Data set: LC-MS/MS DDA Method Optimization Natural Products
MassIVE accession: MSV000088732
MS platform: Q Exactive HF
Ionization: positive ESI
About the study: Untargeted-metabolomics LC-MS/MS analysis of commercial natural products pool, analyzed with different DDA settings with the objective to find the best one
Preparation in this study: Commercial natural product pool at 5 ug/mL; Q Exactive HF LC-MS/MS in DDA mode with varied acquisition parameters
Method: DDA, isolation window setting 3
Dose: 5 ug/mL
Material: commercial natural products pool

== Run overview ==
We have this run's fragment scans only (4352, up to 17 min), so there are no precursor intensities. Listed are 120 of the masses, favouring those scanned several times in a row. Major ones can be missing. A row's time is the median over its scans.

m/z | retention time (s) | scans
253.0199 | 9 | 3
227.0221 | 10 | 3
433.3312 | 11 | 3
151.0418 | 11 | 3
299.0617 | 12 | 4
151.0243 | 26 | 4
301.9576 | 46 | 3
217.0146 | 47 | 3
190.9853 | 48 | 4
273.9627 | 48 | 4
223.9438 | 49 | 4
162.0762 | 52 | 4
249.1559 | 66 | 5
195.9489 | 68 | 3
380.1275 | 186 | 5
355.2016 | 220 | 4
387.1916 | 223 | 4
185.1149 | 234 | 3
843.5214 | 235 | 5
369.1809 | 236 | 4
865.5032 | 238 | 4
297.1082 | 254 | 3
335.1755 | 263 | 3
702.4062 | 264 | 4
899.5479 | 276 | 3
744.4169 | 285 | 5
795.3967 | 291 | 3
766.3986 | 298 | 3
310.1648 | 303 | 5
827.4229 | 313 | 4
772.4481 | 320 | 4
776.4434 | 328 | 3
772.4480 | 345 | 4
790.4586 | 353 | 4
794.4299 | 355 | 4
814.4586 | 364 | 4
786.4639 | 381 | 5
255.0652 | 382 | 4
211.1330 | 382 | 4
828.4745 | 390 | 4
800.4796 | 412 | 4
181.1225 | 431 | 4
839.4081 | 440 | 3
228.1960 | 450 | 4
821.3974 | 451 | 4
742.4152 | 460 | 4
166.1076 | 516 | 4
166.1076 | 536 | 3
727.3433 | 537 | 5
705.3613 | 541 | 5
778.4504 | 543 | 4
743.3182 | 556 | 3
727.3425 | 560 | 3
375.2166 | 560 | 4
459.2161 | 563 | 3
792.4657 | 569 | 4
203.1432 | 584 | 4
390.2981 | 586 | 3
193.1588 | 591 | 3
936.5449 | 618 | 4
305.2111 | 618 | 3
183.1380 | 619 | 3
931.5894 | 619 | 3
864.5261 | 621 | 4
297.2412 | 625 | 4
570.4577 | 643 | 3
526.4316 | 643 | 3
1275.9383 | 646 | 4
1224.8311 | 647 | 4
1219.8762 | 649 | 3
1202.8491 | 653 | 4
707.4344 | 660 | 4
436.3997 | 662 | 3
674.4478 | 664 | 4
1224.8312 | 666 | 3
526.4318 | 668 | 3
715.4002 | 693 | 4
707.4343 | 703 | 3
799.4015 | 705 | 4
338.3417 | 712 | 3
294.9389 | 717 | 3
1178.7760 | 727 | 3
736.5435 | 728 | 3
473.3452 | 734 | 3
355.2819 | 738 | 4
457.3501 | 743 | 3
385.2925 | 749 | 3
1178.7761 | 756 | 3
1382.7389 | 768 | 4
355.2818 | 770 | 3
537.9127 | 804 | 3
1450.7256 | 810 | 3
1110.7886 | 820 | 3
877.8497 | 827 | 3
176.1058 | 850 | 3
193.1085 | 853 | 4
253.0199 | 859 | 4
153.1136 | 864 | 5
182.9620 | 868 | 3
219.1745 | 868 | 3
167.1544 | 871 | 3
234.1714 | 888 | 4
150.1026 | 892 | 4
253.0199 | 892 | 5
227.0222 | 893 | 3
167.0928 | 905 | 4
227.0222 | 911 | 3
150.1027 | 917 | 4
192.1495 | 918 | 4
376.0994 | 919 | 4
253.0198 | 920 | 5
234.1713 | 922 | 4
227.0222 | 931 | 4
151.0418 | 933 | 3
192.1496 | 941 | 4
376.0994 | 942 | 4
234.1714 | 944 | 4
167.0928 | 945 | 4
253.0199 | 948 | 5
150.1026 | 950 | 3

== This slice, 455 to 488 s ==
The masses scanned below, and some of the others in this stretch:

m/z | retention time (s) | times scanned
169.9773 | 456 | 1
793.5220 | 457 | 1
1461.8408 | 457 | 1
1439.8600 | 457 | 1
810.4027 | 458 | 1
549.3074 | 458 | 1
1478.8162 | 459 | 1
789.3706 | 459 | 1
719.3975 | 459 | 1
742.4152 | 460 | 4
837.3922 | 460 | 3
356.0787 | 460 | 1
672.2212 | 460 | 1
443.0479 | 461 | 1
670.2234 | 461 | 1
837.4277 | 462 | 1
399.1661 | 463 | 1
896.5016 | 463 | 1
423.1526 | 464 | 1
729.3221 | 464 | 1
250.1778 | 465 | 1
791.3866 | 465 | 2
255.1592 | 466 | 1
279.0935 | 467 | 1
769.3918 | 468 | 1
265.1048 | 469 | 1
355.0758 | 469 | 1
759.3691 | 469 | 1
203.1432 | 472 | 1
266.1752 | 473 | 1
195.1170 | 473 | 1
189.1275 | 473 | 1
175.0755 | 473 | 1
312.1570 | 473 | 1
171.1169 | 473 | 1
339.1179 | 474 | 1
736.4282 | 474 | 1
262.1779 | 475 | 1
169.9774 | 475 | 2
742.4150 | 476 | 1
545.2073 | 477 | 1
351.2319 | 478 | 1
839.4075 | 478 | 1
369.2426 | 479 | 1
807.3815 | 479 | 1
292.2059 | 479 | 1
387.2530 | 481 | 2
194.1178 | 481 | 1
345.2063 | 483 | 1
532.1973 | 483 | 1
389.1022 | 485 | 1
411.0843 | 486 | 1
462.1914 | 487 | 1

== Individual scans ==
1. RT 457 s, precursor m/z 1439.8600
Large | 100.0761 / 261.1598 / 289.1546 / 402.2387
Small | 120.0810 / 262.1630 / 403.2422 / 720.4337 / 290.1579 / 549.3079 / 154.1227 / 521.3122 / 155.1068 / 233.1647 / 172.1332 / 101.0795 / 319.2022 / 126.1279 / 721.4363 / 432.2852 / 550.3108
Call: Ion formula C80H115N10O14+; adduct and structure open. Class: Polypeptides.
Assigned peaks: 100.0761 C5H10NO+; 120.0810 C8H10N+; 154.1227 C9H16NO+; 155.1068 C9H15O2+; 172.1332 C9H18NO2+; 233.1647 C14H21N2O+; 261.1598 C15H21N2O2+; 289.1546 C16H21N2O3+; 319.2022 C18H27N2O3+; 402.2387 C22H32N3O4+

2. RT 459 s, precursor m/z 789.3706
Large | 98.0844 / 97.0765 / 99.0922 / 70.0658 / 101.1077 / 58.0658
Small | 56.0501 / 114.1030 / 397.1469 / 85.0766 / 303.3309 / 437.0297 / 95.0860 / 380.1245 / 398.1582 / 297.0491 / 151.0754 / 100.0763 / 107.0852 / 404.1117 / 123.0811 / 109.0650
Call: C42H53N4O11+; most likely C42H52N4O11 as [M+H]+. No structure assigned.
Assigned peaks: 56.0501 C3H6N+; 58.0658 C3H8N+; 70.0658 C4H8N+; 85.0766 C4H9N2+; 95.0860 C7H11+; 97.0765 C5H9N2+; 99.0922 C5H11N2+; 100.0763 C5H10NO+; 101.1077 C5H13N2+; 107.0852 C8H11+; 114.1030 C5H12N3+; 151.0754 C9H11O2+; 380.1245 C20H18N3O5+
Candidates for C42H52N4O11 [M+H]+, with the chance of each: CC(=O)OC1C(C)CC=COC2(C)Oc3c(C)c(O)c4c(c3C2=O)C(=O)C(C=NN2CCN(C)CC2)=C(NC(=O)C(C)=CC=CC(C)C(O)C(C)C(=O)C1C)C4=O (in silico): 11%; other: 89%

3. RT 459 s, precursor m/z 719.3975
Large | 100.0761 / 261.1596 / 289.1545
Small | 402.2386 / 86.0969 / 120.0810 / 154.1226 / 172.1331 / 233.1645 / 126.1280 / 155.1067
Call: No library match. No formula scored well. Small ions: 120.0810 C8H10N+, 100.0761 C5H10NO+, 86.0969 C5H12N+.

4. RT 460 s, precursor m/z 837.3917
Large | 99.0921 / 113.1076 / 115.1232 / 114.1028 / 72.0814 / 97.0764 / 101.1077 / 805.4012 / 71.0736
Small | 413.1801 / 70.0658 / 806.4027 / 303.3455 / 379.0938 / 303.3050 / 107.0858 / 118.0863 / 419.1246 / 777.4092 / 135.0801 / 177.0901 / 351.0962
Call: Tentative composition C43H57N4O13+. Class: Naphthofurans.
Assigned peaks: 70.0658 C4H8N+; 72.0814 C4H10N+; 97.0764 C5H9N2+; 99.0921 C5H11N2+; 101.1077 C5H13N2+; 107.0858 C8H11+; 113.1076 C6H13N2+; 114.1028 C5H12N3+; 115.1232 C6H15N2+; 118.0863 C5H12NO2+; 135.0801 C9H11O+; 303.3050 C22H39+; 419.1246 C23H19N2O6+

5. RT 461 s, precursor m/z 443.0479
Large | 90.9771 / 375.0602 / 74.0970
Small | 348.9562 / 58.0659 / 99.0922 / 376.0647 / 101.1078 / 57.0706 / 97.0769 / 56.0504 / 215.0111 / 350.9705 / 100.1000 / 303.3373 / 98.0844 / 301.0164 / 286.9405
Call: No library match. No formula scored well. Small ions: 101.1078 C5H13N2+, 99.0922 C5H11N2+, 74.0970 C4H12N+.

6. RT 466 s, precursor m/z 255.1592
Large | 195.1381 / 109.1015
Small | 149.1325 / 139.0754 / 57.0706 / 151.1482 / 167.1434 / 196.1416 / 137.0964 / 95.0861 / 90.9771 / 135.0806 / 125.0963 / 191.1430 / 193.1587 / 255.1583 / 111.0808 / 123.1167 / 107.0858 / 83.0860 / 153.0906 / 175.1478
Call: Ion formula C14H23O4+; adduct and structure open.
Assigned peaks: 57.0706 C4H9+; 95.0861 C7H11+; 109.1015 C8H13+; 125.0963 C8H13O+; 135.0806 C9H11O+; 137.0964 C9H13O+; 139.0754 C8H11O2+; 149.1325 C11H17+; 151.1482 C11H19+; 167.1434 C11H19O+; 191.1430 C13H19O+; 193.1587 C13H21O+; 195.1381 C12H19O2+; 255.1583 precursor

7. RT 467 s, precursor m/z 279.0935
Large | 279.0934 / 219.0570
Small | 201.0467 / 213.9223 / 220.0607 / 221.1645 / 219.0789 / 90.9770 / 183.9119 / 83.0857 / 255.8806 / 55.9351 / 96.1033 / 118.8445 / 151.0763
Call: Tentative composition C18H16OP+.

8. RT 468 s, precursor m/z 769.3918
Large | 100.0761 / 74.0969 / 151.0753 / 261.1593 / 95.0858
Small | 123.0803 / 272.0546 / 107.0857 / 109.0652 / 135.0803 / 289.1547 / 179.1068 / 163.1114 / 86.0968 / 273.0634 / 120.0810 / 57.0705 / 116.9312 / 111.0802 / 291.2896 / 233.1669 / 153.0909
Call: C41H57N2O12+; most likely C41H56N2O12 as [M+H]+. No structure assigned. This scan alone may not settle the call.
Assigned peaks: 57.0705 C4H9+; 74.0969 C4H12N+; 86.0968 C5H12N+; 95.0858 C7H11+; 100.0761 C5H10NO+; 107.0857 C8H11+; 109.0652 C7H9O+; 111.0802 C7H11O+; 120.0810 C8H10N+; 123.0803 C8H11O+; 135.0803 C9H11O+; 151.0753 C9H11O2+; 153.0909 C9H13O2+; 163.1114 C11H15O+; 179.1068 C11H15O2+; 261.1593 C15H21N2O2+; 289.1547 C16H21N2O3+
Candidates for C41H56N2O12 [M+H]+, with the chance of each: CCN(CC)C(=O)COc1cc2c(O)c3c(O)c(C)c4c(c13)C(=O)C(C)(OC=CC(OC)C(C)C(O)C(C)C(O)C(C)C(O)C(C)C=CC=C(C)C(=O)N2)O4: 21%; CCCNCc1c2c(O)c3c(O)c(C)c4c(c3c1O)C(=O)C(C)(OC=CC(OC)C(C)C(OC(C)=O)C(C)C(O)C(C)C(O)C(C)C=CC=C(C)C(=O)N2)O4: 5%; other: 74%

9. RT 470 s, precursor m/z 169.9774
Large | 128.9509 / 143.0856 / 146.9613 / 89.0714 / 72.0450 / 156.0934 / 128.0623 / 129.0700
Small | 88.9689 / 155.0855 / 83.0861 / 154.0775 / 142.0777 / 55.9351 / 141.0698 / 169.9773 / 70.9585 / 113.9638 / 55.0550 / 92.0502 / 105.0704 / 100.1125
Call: Reads as inorganic or metal-containing ion. This scan alone may not settle the call.

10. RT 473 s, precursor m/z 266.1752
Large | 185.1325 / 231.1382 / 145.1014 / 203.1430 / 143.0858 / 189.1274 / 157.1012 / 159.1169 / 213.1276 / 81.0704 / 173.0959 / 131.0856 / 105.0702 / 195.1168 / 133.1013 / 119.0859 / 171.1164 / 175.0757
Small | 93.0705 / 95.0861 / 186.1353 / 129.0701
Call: C15H24NO3+; most likely C15H20O3 as [M+NH4]+. No structure assigned. Class: Prenol lipids.
Assigned peaks: 81.0704 C6H9+; 93.0705 C7H9+; 95.0861 C7H11+; 105.0702 C8H9+; 119.0859 C9H11+; 129.0701 C10H9+; 131.0856 C10H11+; 133.1013 C10H13+; 143.0858 C11H11+; 145.1014 C11H13+; 157.1012 C12H13+; 159.1169 C12H15+; 171.1164 C13H15+; 173.0959 C12H13O+; 185.1325 C14H17+; 189.1274 C13H17O+; 195.1168 C15H15+; 203.1430 C14H19O+; 213.1276 C15H17O+; 231.1382 C15H19O2+
Candidates for C15H20O3 [M+NH4]+, with the chance of each: parthenolide, C=C1C(=O)OC2C1CCC(C)=CCCC1(C)OC21: 26%; C=C1C(=O)OC2CC(C)C(CCC(C)=O)=CCC12: 4%; other: 70%

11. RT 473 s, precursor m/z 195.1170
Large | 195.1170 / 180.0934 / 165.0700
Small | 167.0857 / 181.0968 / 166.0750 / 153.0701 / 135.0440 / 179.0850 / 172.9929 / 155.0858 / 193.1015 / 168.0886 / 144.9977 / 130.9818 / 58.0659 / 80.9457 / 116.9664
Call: Ion formula C15H15+; adduct and structure open.
Assigned peaks: 153.0701 C12H9+; 155.0858 C12H11+; 165.0700 C13H9+; 167.0857 C13H11+; 179.0850 C14H11+; 180.0934 C14H12+•; 195.1170 precursor

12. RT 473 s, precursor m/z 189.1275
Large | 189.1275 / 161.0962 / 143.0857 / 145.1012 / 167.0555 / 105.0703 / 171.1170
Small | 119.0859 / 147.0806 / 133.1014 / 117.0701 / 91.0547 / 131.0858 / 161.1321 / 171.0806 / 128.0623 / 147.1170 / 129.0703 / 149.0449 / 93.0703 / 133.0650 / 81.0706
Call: Ion formula C13H17O+; adduct and structure open.
Assigned peaks: 81.0706 C6H9+; 91.0547 C7H7+; 93.0703 C7H9+; 105.0703 C8H9+; 117.0701 C9H9+; 119.0859 C9H11+; 128.0623 C10H8+•; 129.0703 C10H9+; 131.0858 C10H11+; 133.0650 C9H9O+; 133.1014 C10H13+; 143.0857 C11H11+; 145.1012 C11H13+; 147.0806 C10H11O+; 147.1170 C11H15+; 161.0962 C11H13O+; 161.1321 C12H17+; 171.1170 C13H15+; 189.1275 precursor

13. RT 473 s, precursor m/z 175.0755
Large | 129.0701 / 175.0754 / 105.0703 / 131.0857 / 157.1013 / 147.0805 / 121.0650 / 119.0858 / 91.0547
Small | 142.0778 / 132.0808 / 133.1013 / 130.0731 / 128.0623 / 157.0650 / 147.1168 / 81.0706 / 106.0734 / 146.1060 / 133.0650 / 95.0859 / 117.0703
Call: Ion formula C11H11O2+; adduct and structure open.
Assigned peaks: 91.0547 C7H7+; 105.0703 C8H9+; 117.0703 C9H9+; 119.0858 C9H11+; 121.0650 C8H9O+; 129.0701 C10H9+; 131.0857 C10H11+; 133.0650 C9H9O+; 147.0805 C10H11O+; 157.0650 C11H9O+; 175.0754 precursor

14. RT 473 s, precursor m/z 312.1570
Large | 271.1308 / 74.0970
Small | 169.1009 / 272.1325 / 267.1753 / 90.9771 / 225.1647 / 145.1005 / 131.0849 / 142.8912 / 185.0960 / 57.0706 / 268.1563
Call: Ion formula C17H23NNaO3+; adduct and structure open. This ion alone may not settle the call.
Assigned peaks: 57.0706 C4H9+; 74.0970 C4H12N+; 131.0849 C10H11+; 145.1005 C11H13+; 169.1009 C13H13+; 185.0960 C13H13O+; 225.1647 C17H21+; 271.1308 C15H20NaO3+

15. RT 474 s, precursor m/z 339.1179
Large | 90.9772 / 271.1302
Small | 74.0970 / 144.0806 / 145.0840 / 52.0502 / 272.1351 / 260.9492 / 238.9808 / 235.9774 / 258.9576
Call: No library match. No formula scored well. Small ions: 144.0806 C10H10N+, 74.0970 C4H12N+.

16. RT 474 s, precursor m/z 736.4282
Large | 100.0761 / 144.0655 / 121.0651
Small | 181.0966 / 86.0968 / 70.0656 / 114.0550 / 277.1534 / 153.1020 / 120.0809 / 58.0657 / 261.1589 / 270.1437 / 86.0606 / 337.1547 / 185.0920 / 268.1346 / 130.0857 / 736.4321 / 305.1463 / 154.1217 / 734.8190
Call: Tentatively CC(C)CC(NC(=O)C(CCc1ccccc1)NC(=O)CN1CCOCC1)C(=O)NC(Cc1ccccc1)C(=O)NC(CC(C)C)C(=O)C1(CO)CO1 or a related isomer (C40H57N5O8, [M+H]+).
Assigned peaks: 58.0657 C3H8N+; 70.0656 C4H8N+; 86.0606 C4H8NO+; 86.0968 C5H12N+; 100.0761 C5H10NO+; 114.0550 C5H8NO2+; 120.0809 C8H10N+; 121.0651 C8H9O+; 144.0655 C6H10NO3+; 153.1020 C8H13N2O+; 181.0966 C9H13N2O2+; 185.0920 C8H13N2O3+; 268.1346 C17H18NO2+; 337.1547 C20H21N2O3+; 736.4321 precursor

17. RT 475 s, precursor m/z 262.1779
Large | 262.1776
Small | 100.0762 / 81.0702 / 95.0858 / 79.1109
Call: Ion formula C14H25NNaO2+; adduct and structure open. This ion alone may not settle the call.
Assigned peaks: 81.0702 C6H9+; 95.0858 C7H11+; 100.0762 C5H10NO+; 262.1776 precursor

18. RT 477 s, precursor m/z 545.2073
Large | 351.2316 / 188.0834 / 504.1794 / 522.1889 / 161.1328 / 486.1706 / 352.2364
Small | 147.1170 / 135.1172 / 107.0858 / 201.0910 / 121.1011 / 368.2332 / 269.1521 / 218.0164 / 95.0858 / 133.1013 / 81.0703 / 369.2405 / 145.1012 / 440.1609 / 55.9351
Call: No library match. No formula scored well. Small ions: 161.1328 C12H17+, 147.1170 C11H15+, 145.1012 C11H13+, 135.1172 C10H15+, 133.1013 C10H13+, 121.1011 C9H13+, 107.0858 C8H11+, 95.0858 C7H11+, 81.0703 C6H9+.

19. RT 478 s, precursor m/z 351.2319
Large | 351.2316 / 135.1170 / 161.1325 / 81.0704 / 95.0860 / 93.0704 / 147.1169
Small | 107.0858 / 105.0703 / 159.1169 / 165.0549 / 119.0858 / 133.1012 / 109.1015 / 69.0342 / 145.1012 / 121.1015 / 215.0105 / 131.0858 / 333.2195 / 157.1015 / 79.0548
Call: Ion formula C24H31O2+; adduct and structure open.
Assigned peaks: 69.0342 C4H5O+; 79.0548 C6H7+; 81.0704 C6H9+; 93.0704 C7H9+; 95.0860 C7H11+; 105.0703 C8H9+; 107.0858 C8H11+; 109.1015 C8H13+; 119.0858 C9H11+; 121.1015 C9H13+; 131.0858 C10H11+; 133.1012 C10H13+; 135.1170 C10H15+; 145.1012 C11H13+; 147.1169 C11H15+; 157.1015 C12H13+; 159.1169 C12H15+; 161.1325 C12H17+; 351.2316 precursor

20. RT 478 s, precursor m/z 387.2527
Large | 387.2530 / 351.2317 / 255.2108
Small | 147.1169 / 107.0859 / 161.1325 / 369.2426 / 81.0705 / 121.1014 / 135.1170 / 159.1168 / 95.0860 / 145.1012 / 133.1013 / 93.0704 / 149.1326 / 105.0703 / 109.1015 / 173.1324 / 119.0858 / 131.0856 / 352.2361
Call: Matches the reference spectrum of Bufalin. Formula C24H34O4, ion [M+H]+, structure CC12CCC(O)CC1CCC1C2CCC2(C)C(c3ccc(=O)oc3)CCC12O. Belongs to Lipids and lipid-like molecules > Steroids and steroid derivatives.
Assigned peaks: 81.0705 C6H9+; 93.0704 C7H9+; 95.0860 C7H11+; 105.0703 C8H9+; 107.0859 C8H11+; 109.1015 C8H13+; 119.0858 C9H11+; 121.1014 C9H13+; 131.0856 C10H11+; 133.1013 C10H13+; 135.1170 C10H15+; 145.1012 C11H13+; 147.1169 C11H15+; 149.1326 C11H17+; 159.1168 C12H15+; 161.1325 C12H17+; 173.1324 C13H17+; 255.2108 C19H27+; 351.2317 C24H31O2+; 369.2426 C24H33O3+; 387.2530 precursor

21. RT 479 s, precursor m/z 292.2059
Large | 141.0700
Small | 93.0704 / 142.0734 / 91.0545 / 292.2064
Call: Putatively Terbinafine (C21H25N, [M+H]+): CN(CC=CC#CC(C)(C)C)Cc1cccc2ccccc12. (Naphthalenes).
Assigned peaks: 91.0545 C7H7+ benzyl/tropylium; 93.0704 C7H9+; 141.0700 C11H9+ (*Cc1cccc2ccccc12); 292.2064 precursor

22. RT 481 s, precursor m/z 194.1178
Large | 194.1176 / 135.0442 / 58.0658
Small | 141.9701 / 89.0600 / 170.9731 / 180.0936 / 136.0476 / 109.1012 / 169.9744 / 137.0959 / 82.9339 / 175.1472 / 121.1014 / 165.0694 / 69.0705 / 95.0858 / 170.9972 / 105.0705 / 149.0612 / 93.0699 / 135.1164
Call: C11H16NO2+; most likely C11H15NO2 as [M+H]+. No structure assigned.
Assigned peaks: 58.0658 C3H8N+; 69.0705 C5H9+; 95.0858 C7H11+; 109.1012 C8H13+; 121.1014 C9H13+; 135.0442 C8H7O2+; 137.0959 C9H13O+; 194.1176 precursor

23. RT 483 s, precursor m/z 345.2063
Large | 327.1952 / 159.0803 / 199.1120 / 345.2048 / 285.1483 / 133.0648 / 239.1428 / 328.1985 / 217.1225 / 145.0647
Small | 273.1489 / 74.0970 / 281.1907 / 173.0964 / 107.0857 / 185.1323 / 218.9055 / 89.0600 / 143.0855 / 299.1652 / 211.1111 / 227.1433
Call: Ion formula C21H29O4+; adduct and structure open.
Assigned peaks: 107.0857 C8H11+; 133.0648 C9H9O+; 143.0855 C11H11+; 145.0647 C10H9O+; 159.0803 C11H11O+; 173.0964 C12H13O+; 185.1323 C14H17+; 199.1120 C14H15O+; 217.1225 C14H17O2+; 227.1433 C16H19O+; 239.1428 C17H19O+; 273.1489 C17H21O3+; 281.1907 C20H25O+; 285.1483 C18H21O3+; 299.1652 C19H23O3+; 327.1952 C21H27O3+; 345.2048 precursor

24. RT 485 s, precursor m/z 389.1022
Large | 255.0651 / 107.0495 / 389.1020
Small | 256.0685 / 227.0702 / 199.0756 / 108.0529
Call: C23H17O6+; most likely C23H16O6 as [M+H]+. No structure assigned. Class: Isoflavonoids.
Assigned peaks: 107.0495 C7H7O+; 255.0651 C15H11O4+; 389.1020 precursor

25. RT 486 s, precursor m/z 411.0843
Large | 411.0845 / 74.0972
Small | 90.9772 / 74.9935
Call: Comes out with scan 24, and together they fit one molecule, C23H16O6, as [M+H]+ there and [M+Na]+ here. That would make the ion C23H16NaO6+.

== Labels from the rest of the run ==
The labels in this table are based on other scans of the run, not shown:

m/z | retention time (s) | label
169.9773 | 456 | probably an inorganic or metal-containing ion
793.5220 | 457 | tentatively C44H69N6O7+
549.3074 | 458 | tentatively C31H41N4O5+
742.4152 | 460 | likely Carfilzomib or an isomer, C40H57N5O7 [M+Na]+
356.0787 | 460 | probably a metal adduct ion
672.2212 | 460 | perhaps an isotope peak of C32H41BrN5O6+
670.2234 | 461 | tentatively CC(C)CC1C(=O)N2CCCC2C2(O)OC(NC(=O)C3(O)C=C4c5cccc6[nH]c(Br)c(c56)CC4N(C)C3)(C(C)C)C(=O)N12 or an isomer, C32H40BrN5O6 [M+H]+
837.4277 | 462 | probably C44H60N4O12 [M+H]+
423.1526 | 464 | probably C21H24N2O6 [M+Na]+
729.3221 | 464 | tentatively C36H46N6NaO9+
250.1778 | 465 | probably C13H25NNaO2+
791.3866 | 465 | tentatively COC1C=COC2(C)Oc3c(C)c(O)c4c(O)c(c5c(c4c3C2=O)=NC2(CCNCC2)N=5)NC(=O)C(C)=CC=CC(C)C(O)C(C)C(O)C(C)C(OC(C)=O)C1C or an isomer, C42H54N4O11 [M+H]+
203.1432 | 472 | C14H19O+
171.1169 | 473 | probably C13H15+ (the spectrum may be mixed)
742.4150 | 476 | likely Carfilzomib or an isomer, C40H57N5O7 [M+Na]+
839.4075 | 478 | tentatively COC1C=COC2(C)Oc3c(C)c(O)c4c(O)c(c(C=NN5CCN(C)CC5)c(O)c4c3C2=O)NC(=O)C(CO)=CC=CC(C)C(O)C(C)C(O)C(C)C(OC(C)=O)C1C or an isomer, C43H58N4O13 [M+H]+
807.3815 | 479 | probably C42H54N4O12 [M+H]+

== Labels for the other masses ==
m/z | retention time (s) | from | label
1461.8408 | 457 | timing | probably [2M+Na]+ of the molecule that gives 742.4152 (likely Carfilzomib or an isomer)
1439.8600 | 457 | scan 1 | C80H115N10O14+
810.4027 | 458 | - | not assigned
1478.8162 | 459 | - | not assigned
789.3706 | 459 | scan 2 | probably C42H52N4O11 [M+H]+
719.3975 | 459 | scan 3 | not assigned
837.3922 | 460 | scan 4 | tentatively C43H57N4O13+
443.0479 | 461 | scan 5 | not assigned
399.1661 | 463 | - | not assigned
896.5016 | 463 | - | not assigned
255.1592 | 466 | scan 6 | C14H23O4+
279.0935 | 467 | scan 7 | tentatively C18H16OP+
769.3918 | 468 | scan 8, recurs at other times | probably C41H56N2O12 [M+H]+ (perhaps background, or a peak's tail)
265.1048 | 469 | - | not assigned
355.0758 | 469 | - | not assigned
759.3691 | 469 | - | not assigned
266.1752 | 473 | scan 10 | probably C15H20O3 [M+NH4]+
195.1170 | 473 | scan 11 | C15H15+
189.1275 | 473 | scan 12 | C13H17O+
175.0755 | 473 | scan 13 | C11H11O2+
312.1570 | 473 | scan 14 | probably C17H23NNaO3+
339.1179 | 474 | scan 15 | not assigned
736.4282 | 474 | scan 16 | tentatively CC(C)CC(NC(=O)C(CCc1ccccc1)NC(=O)CN1CCOCC1)C(=O)NC(Cc1ccccc1)C(=O)NC(CC(C)C)C(=O)C1(CO)CO1 or an isomer, C40H57N5O8 [M+H]+
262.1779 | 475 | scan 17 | probably C14H25NNaO2+
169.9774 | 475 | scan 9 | probably an inorganic or metal-containing ion
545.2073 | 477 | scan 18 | not assigned
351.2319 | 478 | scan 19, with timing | probably [M+H-2H2O]+ of the molecule that gives 387.2530 (putatively Bufalin)
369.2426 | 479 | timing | probably [M+H-H2O]+ of the molecule that gives 387.2530 (putatively Bufalin)
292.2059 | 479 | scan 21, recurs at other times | putatively Terbinafine, C21H25N [M+H]+ (perhaps background, or a peak's tail)
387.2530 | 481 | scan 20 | putatively Bufalin, C24H34O4 [M+H]+
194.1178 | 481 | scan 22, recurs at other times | probably C11H15NO2 [M+H]+ (perhaps background, or a peak's tail)
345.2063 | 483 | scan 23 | C21H29O4+
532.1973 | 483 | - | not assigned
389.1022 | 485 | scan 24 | probably C23H16O6 [M+H]+
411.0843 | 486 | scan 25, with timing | probably [M+Na]+ of the molecule that gives 389.1022 (C23H16O6)
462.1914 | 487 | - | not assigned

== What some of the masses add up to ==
- At 460 s, 2 masses probably come from one molecule, likely Carfilzomib or an isomer (C40H57N5O7): 742.4152 [M+Na]+ and 1461.8408 [2M+Na]+.
- At 481 s, 3 masses probably come from one molecule, putatively Bufalin (C24H34O4): 387.2530 [M+H]+, 369.2426 [M+H-H2O]+ and 351.2319 [M+H-2H2O]+.
- At 485 s, 2 masses probably come from one molecule, C23H16O6: 389.1022 [M+H]+ and 411.0843 [M+Na]+.